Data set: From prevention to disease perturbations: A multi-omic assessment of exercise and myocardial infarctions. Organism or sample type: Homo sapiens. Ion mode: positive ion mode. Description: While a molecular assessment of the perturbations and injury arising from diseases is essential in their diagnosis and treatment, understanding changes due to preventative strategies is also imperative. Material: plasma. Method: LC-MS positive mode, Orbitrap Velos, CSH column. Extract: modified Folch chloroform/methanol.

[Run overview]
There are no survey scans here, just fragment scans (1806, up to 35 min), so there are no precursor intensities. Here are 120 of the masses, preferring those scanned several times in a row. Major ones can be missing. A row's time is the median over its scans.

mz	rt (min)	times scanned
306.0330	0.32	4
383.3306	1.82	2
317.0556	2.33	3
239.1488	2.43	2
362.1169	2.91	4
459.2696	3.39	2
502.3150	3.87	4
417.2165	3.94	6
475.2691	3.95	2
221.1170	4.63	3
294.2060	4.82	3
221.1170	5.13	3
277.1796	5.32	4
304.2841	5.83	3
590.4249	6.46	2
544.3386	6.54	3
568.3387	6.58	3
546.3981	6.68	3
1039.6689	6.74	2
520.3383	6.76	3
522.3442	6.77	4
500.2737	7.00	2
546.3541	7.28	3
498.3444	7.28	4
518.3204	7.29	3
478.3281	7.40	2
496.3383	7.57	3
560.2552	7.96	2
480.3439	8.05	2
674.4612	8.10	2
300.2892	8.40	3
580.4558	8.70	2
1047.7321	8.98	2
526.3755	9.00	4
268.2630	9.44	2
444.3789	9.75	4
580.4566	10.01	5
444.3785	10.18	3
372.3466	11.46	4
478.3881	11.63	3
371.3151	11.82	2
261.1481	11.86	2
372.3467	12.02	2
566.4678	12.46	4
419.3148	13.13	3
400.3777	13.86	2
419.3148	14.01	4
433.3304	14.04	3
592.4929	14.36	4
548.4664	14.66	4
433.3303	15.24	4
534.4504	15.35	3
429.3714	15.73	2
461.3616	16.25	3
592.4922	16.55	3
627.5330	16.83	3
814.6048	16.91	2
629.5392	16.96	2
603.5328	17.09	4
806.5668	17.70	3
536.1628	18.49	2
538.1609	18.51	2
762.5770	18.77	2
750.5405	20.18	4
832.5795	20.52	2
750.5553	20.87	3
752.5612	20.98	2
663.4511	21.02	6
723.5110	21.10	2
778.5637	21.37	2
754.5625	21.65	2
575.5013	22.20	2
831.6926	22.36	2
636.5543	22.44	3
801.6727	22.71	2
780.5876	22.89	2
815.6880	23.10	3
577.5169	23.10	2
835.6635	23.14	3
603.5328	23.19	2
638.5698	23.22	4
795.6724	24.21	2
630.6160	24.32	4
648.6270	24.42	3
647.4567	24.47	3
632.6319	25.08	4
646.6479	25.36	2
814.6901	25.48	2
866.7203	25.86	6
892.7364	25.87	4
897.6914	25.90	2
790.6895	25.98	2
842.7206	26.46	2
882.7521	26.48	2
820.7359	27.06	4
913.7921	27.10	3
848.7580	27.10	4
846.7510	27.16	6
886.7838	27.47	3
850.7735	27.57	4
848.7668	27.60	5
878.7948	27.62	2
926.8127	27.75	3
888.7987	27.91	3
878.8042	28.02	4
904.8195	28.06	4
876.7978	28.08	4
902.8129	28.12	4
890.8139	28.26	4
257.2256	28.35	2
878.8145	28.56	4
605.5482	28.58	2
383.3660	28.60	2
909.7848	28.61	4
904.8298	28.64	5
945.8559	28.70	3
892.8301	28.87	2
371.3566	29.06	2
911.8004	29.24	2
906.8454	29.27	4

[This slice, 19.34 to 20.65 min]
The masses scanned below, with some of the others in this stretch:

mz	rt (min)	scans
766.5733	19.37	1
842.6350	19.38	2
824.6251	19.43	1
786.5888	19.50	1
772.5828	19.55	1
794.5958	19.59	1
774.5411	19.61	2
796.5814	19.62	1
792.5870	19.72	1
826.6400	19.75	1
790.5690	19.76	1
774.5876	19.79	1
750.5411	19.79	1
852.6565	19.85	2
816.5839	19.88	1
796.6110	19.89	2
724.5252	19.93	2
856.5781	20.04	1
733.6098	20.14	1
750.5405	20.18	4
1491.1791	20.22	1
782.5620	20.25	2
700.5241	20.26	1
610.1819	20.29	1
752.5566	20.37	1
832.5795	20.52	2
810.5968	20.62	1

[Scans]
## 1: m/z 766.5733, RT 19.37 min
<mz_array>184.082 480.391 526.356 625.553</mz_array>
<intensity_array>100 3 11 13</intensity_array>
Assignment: Tentative composition C44H81NO7P+. A better scan would help confirm this.

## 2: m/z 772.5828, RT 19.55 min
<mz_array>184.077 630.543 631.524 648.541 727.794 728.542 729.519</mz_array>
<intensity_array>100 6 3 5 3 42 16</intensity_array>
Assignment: Ion formula C43H83NO8P+; adduct and structure open.

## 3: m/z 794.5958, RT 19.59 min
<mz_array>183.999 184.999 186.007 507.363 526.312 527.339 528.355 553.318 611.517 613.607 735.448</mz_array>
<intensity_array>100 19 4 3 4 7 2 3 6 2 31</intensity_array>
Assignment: Tentative composition C46H83NO7P+. The selected precursor is its M+2 isotope peak.

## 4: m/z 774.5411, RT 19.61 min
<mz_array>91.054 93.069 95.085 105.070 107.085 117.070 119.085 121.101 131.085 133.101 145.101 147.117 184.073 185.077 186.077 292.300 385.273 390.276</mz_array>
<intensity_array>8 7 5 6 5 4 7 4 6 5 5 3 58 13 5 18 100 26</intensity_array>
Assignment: Ion formula C45H77NO7P+; adduct and structure open.
Peak formulas, by exact mass: m/z 91.054 C7H7+ | m/z 93.069 C7H9+ | m/z 95.085 C7H11+ | m/z 105.070 C8H9+ | m/z 107.085 C8H11+ | m/z 119.085 C9H11+ | m/z 121.101 C9H13+ | m/z 131.085 C10H11+ | m/z 133.101 C10H13+ | m/z 145.101 C11H13+ | m/z 184.073 C5H15NO4P+ | m/z 292.300 C20H38N+ | m/z 385.273 C25H37O3+ | m/z 390.276 C20H41NO4P+

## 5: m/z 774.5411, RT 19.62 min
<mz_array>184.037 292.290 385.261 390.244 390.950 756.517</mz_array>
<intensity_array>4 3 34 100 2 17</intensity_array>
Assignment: Ion formula C45H77NO7P+; adduct and structure open. A better scan would help confirm this.

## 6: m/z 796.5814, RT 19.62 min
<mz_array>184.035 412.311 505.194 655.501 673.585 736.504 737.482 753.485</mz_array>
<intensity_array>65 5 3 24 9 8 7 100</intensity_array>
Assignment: Tentative composition C45H83NO8P+. A better scan would help confirm this. Some main peaks are unassigned, so the spectrum may be mixed.

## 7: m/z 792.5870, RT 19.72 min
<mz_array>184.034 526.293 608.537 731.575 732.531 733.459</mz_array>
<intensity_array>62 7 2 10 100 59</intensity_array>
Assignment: Probably PC 38:4, C46H84NO8P, as [M+H-H2O]+. Some main peaks are unassigned, so the spectrum may be mixed.

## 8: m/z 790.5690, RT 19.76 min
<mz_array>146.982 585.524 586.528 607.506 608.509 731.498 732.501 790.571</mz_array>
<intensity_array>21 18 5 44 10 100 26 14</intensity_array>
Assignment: C44H82NNaO7P+; most likely C44H82NO7P as [M+Na]+. No structure assigned.
Peak formulas, by exact mass: m/z 146.982 C2H5NaO4P+ | m/z 585.524 C39H69O3+ | m/z 731.498 C41H73NaO7P+ | m/z 790.571 C44H82NNaO7P+ precursor

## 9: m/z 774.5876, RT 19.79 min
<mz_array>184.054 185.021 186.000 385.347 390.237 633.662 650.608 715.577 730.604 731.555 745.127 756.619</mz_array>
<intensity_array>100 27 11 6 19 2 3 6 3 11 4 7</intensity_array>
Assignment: Tentative composition C46H80NO8+. A better scan would help confirm this. Some main peaks are unassigned, so the spectrum may be mixed.

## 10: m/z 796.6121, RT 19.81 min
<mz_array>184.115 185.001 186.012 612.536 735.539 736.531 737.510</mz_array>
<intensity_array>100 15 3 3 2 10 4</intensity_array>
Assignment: Tentative composition C46H85NO7P+. The selected precursor is its M+2 isotope peak.

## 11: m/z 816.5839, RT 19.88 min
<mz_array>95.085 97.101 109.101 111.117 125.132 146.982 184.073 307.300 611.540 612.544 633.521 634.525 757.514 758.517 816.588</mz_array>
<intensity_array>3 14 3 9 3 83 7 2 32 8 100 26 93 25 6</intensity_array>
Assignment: C46H84NNaO7P+; most likely C46H84NO7P as [M+Na]+. No structure assigned.
Peak formulas, by exact mass: m/z 97.101 C7H13+ | m/z 111.117 C8H15+ | m/z 146.982 C2H5NaO4P+ | m/z 611.540 C41H71O3+ | m/z 757.514 C43H75NaO7P+ | m/z 816.588 C46H84NNaO7P+ precursor

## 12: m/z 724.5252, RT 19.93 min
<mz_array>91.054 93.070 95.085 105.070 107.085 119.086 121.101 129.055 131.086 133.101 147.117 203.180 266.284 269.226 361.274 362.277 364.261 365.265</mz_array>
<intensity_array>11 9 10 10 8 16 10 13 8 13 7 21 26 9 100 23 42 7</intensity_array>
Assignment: Ion formula C41H75NO7P+; adduct and structure open.
Peak formulas, by exact mass: m/z 91.054 C7H7+ | m/z 93.070 C7H9+ | m/z 95.085 C7H11+ | m/z 105.070 C8H9+ | m/z 107.085 C8H11+ | m/z 119.086 C9H11+ | m/z 121.101 C9H13+ | m/z 129.055 C6H9O3+ | m/z 131.086 C10H11+ | m/z 133.101 C10H13+ | m/z 147.117 C11H15+ | m/z 203.180 C15H23+ | m/z 266.284 C18H36N+ | m/z 269.226 C20H29+ | m/z 361.274 C23H37O3+ | m/z 364.261 C18H39NO4P+

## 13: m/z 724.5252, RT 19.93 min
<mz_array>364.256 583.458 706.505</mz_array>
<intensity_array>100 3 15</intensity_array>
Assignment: Tentative composition C41H75NO7P+. A better scan would help confirm this.

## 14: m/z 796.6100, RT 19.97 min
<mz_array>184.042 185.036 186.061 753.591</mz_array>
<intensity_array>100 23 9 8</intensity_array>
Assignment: Tentative composition C46H85NO7P+. The selected precursor is its M+2 isotope peak.

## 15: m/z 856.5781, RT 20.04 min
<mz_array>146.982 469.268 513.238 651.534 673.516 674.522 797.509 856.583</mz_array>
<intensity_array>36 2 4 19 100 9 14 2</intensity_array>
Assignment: Tentatively the lipid PC 40:6 (C48H84NO8P, [M+Na]+).
Peak formulas, by exact mass: m/z 146.982 C2H5NaO4P+ | m/z 513.238 C27H39NaO6P+ | m/z 797.509 C45H75NaO8P+ | m/z 856.583 C48H84NNaO8P+ precursor

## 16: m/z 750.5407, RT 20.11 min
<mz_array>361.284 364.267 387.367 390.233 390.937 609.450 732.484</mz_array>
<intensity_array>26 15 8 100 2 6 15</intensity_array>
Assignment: Tentative composition C43H77NO7P+. A better scan would help confirm this.

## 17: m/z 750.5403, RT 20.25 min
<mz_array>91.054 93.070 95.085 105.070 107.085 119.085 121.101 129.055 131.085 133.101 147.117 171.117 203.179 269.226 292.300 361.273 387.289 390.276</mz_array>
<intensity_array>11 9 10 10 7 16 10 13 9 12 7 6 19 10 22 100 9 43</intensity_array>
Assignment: Ion formula C43H77NO7P+; adduct and structure open. Class: Glycerophospholipids.
Peak formulas, by exact mass: m/z 91.054 C7H7+ | m/z 93.070 C7H9+ | m/z 95.085 C7H11+ | m/z 105.070 C8H9+ | m/z 107.085 C8H11+ | m/z 119.085 C9H11+ | m/z 121.101 C9H13+ | m/z 129.055 C6H9O3+ | m/z 131.085 C10H11+ | m/z 133.101 C10H13+ | m/z 147.117 C11H15+ | m/z 171.117 C13H15+ | m/z 203.179 C15H23+ | m/z 269.226 C20H29+ | m/z 292.300 C20H38N+ | m/z 361.273 C23H37O3+ | m/z 387.289 C25H39O3+ | m/z 390.276 C20H41NO4P+

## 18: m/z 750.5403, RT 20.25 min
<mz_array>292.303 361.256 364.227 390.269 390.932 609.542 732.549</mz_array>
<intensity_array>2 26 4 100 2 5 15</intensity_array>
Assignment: Tentative composition C43H77NO7P+.

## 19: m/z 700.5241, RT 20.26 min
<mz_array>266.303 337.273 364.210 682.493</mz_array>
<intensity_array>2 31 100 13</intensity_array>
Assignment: Tentative composition C39H75NO7P+.

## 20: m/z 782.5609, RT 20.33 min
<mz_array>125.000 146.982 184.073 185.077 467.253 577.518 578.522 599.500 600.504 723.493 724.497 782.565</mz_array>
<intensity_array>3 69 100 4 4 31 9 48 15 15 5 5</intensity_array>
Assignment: Ion formula C42H82NNaO8P+; adduct and structure open. Class: Glycerophospholipids.
Peak formulas, by exact mass: m/z 146.982 C2H5NaO4P+ | m/z 723.493 C39H73NaO8P+ | m/z 782.565 C42H82NNaO8P+ precursor

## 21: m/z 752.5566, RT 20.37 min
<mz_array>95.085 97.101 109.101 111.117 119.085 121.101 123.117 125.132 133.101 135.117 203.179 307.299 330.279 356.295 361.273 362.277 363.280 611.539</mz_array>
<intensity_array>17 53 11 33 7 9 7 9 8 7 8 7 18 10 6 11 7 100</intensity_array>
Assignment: Lipid PE O-38:5 (C43H78NO7P, [M+H]+); chains and positions are not fixed.
Peak formulas, by exact mass: m/z 95.085 C7H11+ | m/z 97.101 C7H13+ | m/z 109.101 C8H13+ | m/z 111.117 C8H15+ | m/z 119.085 C9H11+ | m/z 121.101 C9H13+ | m/z 123.117 C9H15+ | m/z 125.132 C9H17+ | m/z 133.101 C10H13+ | m/z 135.117 C10H15+ | m/z 203.179 C15H23+ | m/z 307.299 C21H39O+ | m/z 330.279 C22H36NO+ | m/z 356.295 C24H38NO+ | m/z 361.273 C23H37O3+ | m/z 611.539 C41H71O3+

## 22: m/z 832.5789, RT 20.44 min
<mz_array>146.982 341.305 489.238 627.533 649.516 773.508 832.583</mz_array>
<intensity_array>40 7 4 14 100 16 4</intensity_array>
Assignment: Tentatively the lipid PC 38:4 (C46H84NO8P, [M+Na]+).
Peak formulas, by exact mass: m/z 146.982 C2H5NaO4P+ | m/z 341.305 C21H41O3+ | m/z 773.508 C43H75NaO8P+ | m/z 832.583 C46H84NNaO8P+ precursor

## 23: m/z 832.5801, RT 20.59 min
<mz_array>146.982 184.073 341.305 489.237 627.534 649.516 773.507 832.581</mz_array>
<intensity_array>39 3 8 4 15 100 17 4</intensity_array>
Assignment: Tentatively the lipid PC 38:4 (C46H84NO8P, [M+Na]+).
Peak formulas, by exact mass: m/z 146.982 C2H5NaO4P+ | m/z 341.305 C21H41O3+ | m/z 489.237 C25H39NaO6P+ | m/z 773.507 C43H75NaO8P+ | m/z 832.581 C46H84NNaO8P+ precursor

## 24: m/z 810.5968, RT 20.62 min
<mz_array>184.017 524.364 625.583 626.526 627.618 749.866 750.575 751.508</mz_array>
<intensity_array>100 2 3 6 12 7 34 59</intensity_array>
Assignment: Tentative composition C46H85NO8P+.

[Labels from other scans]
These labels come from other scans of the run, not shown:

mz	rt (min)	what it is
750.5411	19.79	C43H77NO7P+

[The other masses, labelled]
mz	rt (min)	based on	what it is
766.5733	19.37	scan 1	tentatively C44H81NO7P+
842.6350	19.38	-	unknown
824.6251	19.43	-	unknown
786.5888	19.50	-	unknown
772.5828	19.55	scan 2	probably C43H83NO8P+
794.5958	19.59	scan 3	perhaps an isotope peak of C46H83NO7P+
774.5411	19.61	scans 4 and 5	C45H77NO7P+
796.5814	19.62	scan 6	tentatively C45H83NO8P+ (the spectrum may be mixed)
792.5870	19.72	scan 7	likely PC 38:4, C46H84NO8P [M+H-H2O]+ (the spectrum may be mixed)
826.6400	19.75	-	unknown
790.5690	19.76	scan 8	probably C44H82NO7P [M+Na]+
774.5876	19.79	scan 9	tentatively C46H80NO8+ (the spectrum may be mixed)
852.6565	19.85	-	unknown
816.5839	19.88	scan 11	probably C46H84NO7P [M+Na]+
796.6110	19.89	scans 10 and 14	perhaps an isotope peak of C46H85NO7P+
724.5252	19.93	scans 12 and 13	C41H75NO7P+
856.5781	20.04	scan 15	tentatively PC 40:6, C48H84NO8P [M+Na]+
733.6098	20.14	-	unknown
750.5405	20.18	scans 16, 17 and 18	tentatively C43H77NO7P+
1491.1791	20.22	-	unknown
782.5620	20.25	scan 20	C42H82NNaO8P+
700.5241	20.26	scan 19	tentatively C39H75NO7P+
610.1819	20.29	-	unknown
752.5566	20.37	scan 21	PE O-38:5, C43H78NO7P [M+H]+
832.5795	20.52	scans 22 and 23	tentatively PC 38:4, C46H84NO8P [M+Na]+
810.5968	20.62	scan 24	tentatively C46H85NO8P+